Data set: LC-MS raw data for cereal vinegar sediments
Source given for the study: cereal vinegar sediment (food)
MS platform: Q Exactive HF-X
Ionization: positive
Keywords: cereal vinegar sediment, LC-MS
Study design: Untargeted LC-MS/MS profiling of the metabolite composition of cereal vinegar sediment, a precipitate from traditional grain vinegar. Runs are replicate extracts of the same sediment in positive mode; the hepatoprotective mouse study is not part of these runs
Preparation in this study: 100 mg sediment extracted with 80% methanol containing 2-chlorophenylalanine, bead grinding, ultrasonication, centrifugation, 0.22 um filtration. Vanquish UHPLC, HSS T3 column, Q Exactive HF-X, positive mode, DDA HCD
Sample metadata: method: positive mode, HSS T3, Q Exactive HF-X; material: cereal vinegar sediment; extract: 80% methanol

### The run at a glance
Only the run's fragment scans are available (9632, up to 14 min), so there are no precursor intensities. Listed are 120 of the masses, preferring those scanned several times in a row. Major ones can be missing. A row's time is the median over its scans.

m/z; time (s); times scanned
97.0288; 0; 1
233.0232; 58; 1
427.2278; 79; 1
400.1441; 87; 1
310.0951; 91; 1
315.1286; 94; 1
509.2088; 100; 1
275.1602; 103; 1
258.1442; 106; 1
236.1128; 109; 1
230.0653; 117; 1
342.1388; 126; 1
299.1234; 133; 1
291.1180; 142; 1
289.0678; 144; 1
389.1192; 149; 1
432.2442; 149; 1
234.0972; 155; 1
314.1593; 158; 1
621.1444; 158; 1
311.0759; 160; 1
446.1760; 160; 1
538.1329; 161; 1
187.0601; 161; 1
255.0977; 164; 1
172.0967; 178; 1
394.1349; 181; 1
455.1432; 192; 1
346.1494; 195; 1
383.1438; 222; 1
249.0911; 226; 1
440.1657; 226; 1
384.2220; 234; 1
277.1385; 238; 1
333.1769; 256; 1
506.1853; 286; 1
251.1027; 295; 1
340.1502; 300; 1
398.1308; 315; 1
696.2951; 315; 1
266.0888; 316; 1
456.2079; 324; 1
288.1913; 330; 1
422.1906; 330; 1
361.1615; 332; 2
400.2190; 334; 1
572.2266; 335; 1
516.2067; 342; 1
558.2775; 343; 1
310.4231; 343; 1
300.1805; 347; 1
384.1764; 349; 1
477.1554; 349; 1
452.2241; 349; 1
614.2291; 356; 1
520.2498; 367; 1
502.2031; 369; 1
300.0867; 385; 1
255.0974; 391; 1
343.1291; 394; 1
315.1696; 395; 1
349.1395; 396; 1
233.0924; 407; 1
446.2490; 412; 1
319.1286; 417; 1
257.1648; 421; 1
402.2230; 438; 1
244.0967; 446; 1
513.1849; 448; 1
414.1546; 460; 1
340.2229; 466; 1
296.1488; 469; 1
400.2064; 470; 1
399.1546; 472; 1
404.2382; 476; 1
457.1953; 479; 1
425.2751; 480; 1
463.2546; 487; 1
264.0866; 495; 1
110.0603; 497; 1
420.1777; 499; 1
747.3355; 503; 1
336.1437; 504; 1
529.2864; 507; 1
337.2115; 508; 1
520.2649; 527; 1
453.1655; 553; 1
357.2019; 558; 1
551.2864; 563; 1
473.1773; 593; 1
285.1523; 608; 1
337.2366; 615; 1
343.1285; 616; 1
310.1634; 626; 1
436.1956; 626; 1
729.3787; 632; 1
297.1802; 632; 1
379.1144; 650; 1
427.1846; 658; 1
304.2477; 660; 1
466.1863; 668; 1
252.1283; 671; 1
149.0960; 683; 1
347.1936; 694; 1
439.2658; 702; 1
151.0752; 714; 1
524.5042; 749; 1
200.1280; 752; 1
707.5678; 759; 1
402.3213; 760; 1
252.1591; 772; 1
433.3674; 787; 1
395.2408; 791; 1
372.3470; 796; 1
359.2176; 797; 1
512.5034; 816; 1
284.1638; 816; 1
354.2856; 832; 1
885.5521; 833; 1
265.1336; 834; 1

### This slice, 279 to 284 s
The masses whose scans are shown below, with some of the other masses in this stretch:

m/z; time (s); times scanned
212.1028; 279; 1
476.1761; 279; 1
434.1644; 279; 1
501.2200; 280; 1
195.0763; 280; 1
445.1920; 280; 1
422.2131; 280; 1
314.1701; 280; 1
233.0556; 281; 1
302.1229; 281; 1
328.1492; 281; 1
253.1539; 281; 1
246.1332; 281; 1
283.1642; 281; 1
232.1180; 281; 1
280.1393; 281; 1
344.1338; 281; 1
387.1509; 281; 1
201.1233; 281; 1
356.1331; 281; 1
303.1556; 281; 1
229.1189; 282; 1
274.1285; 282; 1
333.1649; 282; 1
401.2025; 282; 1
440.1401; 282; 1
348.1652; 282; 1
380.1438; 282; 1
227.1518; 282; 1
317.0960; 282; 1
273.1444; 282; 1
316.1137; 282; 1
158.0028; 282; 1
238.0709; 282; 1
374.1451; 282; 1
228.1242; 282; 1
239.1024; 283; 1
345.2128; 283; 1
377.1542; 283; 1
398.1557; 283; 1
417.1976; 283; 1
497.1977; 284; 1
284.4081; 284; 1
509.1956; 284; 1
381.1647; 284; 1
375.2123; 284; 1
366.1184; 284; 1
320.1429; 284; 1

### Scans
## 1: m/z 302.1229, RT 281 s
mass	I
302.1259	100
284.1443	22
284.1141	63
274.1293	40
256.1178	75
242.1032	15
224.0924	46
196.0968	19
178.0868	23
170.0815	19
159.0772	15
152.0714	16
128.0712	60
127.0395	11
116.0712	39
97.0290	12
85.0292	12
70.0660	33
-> Mass differences fit H2O to 284.1141, CO to 274.1293, CH2O2 to 256.1178, C5H8O4 to 170.0815. Composition C13H20NO7+; not identified further.

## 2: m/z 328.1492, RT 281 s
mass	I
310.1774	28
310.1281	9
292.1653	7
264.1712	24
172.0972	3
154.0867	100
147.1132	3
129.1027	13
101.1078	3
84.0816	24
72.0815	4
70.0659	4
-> Low-mass fragments fit 154.0867 C8H12NO2+, 129.1027 C6H13N2O+, 84.0816 C5H10N+. Formula: undetermined. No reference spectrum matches.

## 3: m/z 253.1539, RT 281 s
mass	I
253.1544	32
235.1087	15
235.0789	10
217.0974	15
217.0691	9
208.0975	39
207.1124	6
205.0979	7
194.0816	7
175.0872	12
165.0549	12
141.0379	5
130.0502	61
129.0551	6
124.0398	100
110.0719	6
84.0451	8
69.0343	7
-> Mass differences fit C2H7N to 208.0975. Low-mass fragments fit 130.0502 C5H8NO3+, 129.0551 C6H9O3+, 124.0398 C6H6NO2+, 84.0451 C4H6NO+, 69.0343 C4H5O+. Tentative formulas, best first: C13H21N2O3+ 0.16. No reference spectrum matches.

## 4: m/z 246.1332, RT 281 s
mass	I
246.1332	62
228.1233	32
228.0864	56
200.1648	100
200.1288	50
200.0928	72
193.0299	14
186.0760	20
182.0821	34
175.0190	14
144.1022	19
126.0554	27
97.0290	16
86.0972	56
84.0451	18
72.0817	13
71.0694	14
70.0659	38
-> Mass differences fit H2O to 228.1233, CH2O2 to 200.1288, C2H6O to 200.0928. Low-mass fragments fit 144.1022 C7H14NO2+, 126.0554 C6H8NO2+, 86.0972 C5H12N+, 84.0451 C4H6NO+, 70.0659 C4H8N+. Formula: undetermined. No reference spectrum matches.

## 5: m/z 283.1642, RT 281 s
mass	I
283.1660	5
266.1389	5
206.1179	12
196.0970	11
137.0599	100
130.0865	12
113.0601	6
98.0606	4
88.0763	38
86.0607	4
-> Low-mass fragments fit 130.0865 C6H12NO2+, 113.0601 C6H9O2+, 88.0763 C4H10NO+. Tentative formulas, best first: C14H23N2O4+ 0.76. If right, neutral C14H22N2O4, [M+H]+. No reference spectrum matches.

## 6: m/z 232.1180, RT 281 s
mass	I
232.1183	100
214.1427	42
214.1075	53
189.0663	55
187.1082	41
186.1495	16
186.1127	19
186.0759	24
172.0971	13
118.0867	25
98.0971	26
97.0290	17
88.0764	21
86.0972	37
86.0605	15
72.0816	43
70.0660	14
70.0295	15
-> Mass differences fit H2O to 214.1075, CH2O2 to 186.1127, C6H10O4 to 86.0605, C6H10O5 to 70.0660. Best ion formula, uncertain: C10H18NO5+.

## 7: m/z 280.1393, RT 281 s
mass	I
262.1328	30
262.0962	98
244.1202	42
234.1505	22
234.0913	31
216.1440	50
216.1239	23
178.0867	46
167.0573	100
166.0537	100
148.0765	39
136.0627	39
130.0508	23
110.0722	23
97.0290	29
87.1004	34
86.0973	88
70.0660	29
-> Mass differences fit 2 H2O to 244.1202, CH2O2 + H2O to 216.1239. Best ion formula, uncertain: C11H22NO7+.

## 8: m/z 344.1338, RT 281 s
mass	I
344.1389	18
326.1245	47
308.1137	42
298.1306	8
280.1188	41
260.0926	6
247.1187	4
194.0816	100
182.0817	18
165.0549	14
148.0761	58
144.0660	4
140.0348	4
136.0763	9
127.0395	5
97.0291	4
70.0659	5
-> Mass differences fit H2O to 326.1245, 2 H2O to 308.1137, CH2O2 + H2O to 280.1188, C6H10O5 to 182.0817. [M+H]+ of C15H21NO8; probably N-Fructosyl tyrosine, O=C(O)C(Cc1ccc(O)cc1)NCC1(O)OC(CO)C(O)C1O or a near isomer.
Possible structures for C15H21NO8 [M+H]+ (probability):
0.26 N-Fructosyl tyrosine, O=C(O)C(Cc1ccc(O)cc1)NCC1(O)OC(CO)C(O)C1O
0.15 N-(1-deoxy-fructopyranos-1-yl)-tyrosine betaine, O=C(O)C(Cc1ccc(O)cc1)NCC1(O)OCC(O)C(O)C1O
0.03 O=C(O)C(Cc1ccc(O)cc1)NCC(=O)C(O)C(O)C(O)CO
0.56 something else

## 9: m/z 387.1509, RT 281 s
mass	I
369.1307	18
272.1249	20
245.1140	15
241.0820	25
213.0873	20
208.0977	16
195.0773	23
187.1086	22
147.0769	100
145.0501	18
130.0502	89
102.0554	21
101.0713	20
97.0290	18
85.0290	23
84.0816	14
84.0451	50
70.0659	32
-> Best ion formula, uncertain: C15H23N4O8+.

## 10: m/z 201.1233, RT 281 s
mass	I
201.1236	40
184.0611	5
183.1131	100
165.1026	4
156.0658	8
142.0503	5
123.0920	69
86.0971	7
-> Composition C9H17N2O3+; not identified further.

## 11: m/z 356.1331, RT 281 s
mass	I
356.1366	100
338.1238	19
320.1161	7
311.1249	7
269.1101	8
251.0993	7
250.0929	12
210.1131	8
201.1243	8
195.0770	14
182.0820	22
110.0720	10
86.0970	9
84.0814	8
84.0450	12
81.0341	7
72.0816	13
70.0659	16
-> Mass differences fit H2O to 338.1238. Low-mass fragments fit 110.0720 C5H8N3+, 86.0970 C5H12N+, 84.0450 C4H6NO+, 72.0816 C4H10N+, 70.0659 C4H8N+. Formula: undetermined. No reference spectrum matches.

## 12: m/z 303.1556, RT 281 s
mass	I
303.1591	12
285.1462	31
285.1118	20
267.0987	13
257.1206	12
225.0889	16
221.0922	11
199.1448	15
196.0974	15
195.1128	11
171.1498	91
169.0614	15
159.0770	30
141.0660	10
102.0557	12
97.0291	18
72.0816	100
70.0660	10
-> Mass differences fit H2O to 285.1462. Low-mass fragments fit 171.1498 C9H19N2O+, 169.0614 C7H9N2O3+, 159.0770 C6H11N2O3+, 97.0291 C5H5O2+, 72.0816 C4H10N+. Tentative formulas, best first: C13H23N2O6+ 0.62. If right, neutral C13H22N2O6, [M+H]+. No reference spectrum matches.

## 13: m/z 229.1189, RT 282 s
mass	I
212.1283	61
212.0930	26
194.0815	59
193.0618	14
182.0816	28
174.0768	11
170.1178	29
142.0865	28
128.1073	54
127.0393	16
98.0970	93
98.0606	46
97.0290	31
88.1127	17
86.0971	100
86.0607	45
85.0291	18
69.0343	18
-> Mass differences fit NH3 to 212.0930. Best ion formula, uncertain: C10H17N2O4+.

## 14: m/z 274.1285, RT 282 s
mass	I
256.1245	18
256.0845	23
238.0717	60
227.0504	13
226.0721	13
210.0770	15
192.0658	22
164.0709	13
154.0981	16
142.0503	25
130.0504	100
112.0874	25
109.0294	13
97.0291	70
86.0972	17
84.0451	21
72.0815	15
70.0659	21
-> Best ion formula, uncertain: C12H20NO6+.

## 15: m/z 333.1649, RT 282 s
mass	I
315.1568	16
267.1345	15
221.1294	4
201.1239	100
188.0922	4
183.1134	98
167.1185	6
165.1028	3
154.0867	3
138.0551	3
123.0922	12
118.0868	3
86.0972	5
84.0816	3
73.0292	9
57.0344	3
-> Mass differences fit H2O to 315.1568, C5H8O4 to 201.1239. Best ion formula, uncertain: C14H25N2O7+. Another ion of the same compound would help confirm this.

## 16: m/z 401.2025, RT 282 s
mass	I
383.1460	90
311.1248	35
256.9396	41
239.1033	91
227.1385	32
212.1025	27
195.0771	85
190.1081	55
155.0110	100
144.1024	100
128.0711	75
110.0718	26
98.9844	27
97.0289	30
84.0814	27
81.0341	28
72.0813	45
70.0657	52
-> Low-mass fragments fit 144.1024 C7H14NO2+, 128.0711 C6H10NO2+, 97.0289 C5H5O2+, 72.0813 C4H10N+, 70.0657 C4H8N+. Formula: undetermined. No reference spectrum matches.

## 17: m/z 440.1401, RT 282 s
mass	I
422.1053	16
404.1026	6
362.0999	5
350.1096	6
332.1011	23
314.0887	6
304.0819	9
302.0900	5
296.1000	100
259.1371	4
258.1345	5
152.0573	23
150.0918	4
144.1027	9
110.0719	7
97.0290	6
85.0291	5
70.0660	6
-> Best ion formula, uncertain: C17H22N5O9+. A better scan would help confirm this.

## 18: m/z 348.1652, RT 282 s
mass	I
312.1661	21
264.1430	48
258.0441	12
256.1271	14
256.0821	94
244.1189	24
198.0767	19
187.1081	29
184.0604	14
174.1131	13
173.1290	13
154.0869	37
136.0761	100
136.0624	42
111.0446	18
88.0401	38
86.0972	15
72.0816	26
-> Best ion formula, uncertain: C15H26NO8+.

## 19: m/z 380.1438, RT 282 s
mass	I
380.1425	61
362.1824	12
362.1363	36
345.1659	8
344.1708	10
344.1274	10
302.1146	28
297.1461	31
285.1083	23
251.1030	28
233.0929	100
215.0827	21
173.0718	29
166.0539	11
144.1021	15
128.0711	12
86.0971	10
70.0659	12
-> Mass differences fit H2O to 362.1363, C5H7NO3 to 251.1030. Low-mass fragments fit 144.1021 C7H14NO2+, 128.0711 C6H10NO2+, 86.0971 C5H12N+, 70.0659 C4H8N+. Tentative formulas, best first: C17H22N3O7+ 0.19. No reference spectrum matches.

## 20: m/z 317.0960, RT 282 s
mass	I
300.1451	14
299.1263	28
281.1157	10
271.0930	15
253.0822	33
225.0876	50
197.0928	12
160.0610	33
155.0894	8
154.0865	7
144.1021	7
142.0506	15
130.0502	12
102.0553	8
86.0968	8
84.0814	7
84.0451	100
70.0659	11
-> Mass differences fit CH2O2 to 271.0930, CH2O2 + H2O to 253.0822. Low-mass fragments fit 160.0610 C6H10NO4+, 142.0506 C6H8NO3+, 130.0502 C5H8NO3+, 84.0451 C4H6NO+, 70.0659 C4H8N+. Formula: undetermined. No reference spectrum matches.

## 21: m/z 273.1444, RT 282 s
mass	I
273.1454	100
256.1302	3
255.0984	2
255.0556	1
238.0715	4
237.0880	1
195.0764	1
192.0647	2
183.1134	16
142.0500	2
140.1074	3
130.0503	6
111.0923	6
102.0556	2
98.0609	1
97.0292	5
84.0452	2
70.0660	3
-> Composition C12H21N2O5+; not identified further.

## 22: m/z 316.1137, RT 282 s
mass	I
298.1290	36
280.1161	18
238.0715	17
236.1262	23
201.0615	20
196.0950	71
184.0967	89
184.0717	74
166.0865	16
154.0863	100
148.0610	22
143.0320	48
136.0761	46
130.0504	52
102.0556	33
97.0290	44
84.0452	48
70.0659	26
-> Mass differences fit C5H8O4 to 184.0717. Low-mass fragments fit 136.0761 C8H10NO+, 130.0504 C5H8NO3+, 102.0556 C4H8NO2+, 97.0290 C5H5O2+, 84.0452 C4H6NO+. Formula: undetermined. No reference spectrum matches.

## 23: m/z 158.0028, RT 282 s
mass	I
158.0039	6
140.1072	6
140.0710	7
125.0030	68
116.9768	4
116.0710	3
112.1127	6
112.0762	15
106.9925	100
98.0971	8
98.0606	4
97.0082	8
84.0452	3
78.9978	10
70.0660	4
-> Formula: undetermined. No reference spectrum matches.

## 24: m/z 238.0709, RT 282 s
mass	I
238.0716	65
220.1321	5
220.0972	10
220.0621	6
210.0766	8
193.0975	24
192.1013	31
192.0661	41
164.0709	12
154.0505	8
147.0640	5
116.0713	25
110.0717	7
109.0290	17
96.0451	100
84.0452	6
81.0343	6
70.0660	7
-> Composition C11H12NO5+; not identified further. May be an in-source fragment.

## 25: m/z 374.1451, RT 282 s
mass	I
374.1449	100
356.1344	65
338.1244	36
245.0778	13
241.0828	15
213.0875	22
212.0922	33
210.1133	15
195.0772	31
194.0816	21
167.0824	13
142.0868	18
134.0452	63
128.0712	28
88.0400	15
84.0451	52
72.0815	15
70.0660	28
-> Low-mass fragments fit 142.0868 C7H12NO2+, 128.0712 C6H10NO2+, 84.0451 C4H6NO+, 72.0815 C4H10N+, 70.0660 C4H8N+. Tentative formulas, best first: C16H24NO9+ 0.81. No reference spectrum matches.

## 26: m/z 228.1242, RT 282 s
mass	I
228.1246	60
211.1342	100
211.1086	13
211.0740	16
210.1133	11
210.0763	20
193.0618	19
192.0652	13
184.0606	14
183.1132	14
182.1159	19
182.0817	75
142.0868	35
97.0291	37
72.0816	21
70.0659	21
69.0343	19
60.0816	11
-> Low-mass fragments fit 142.0868 C7H12NO2+, 97.0291 C5H5O2+, 72.0816 C4H10N+, 70.0659 C4H8N+, 69.0343 C4H5O+. Formula: undetermined. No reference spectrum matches.

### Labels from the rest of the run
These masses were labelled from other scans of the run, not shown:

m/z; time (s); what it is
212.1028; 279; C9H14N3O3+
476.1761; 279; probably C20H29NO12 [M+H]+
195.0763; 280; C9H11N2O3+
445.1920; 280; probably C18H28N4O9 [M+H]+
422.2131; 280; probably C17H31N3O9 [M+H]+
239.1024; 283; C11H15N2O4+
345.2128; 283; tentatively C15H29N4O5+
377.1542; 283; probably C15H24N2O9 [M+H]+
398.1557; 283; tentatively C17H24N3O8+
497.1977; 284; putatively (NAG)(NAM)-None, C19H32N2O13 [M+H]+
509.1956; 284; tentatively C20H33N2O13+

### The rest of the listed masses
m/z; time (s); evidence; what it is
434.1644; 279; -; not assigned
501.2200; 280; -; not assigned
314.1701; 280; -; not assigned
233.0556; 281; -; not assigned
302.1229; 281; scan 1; C13H20NO7+
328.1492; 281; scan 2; not assigned
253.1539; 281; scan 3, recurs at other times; not assigned (perhaps background, or a peak's tail)
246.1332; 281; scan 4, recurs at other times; not assigned (perhaps background, or a peak's tail)
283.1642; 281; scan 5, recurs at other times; not assigned (perhaps background, or a peak's tail)
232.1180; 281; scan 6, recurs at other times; tentatively C10H18NO5+ (perhaps background, or a peak's tail)
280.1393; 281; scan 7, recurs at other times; tentatively C11H22NO7+ (perhaps background, or a peak's tail)
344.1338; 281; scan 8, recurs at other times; likely N-Fructosyl tyrosine or an isomer, C15H21NO8 [M+H]+ (perhaps background, or a peak's tail)
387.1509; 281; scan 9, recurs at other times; tentatively C15H23N4O8+ (perhaps background, or a peak's tail)
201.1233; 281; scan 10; C9H17N2O3+
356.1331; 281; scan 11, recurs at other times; not assigned (perhaps background, or a peak's tail)
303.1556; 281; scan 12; not assigned
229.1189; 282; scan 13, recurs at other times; tentatively C10H17N2O4+ (perhaps background, or a peak's tail)
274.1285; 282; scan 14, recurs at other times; tentatively C12H20NO6+ (perhaps background, or a peak's tail)
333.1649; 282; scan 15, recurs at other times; tentatively C14H25N2O7+ (perhaps background, or a peak's tail)
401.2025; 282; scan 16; not assigned
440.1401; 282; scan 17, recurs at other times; tentatively C17H22N5O9+ (perhaps background, or a peak's tail)
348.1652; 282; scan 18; tentatively C15H26NO8+
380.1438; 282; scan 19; not assigned
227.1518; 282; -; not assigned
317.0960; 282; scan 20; not assigned
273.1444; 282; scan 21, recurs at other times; C12H21N2O5+ (perhaps background, or a peak's tail)
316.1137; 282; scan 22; not assigned
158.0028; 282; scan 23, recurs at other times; not assigned (perhaps background, or a peak's tail)
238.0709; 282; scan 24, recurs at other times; C11H12NO5+ (perhaps background, or a peak's tail)
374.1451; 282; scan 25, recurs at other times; not assigned (perhaps background, or a peak's tail)
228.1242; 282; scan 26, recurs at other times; not assigned (perhaps background, or a peak's tail)
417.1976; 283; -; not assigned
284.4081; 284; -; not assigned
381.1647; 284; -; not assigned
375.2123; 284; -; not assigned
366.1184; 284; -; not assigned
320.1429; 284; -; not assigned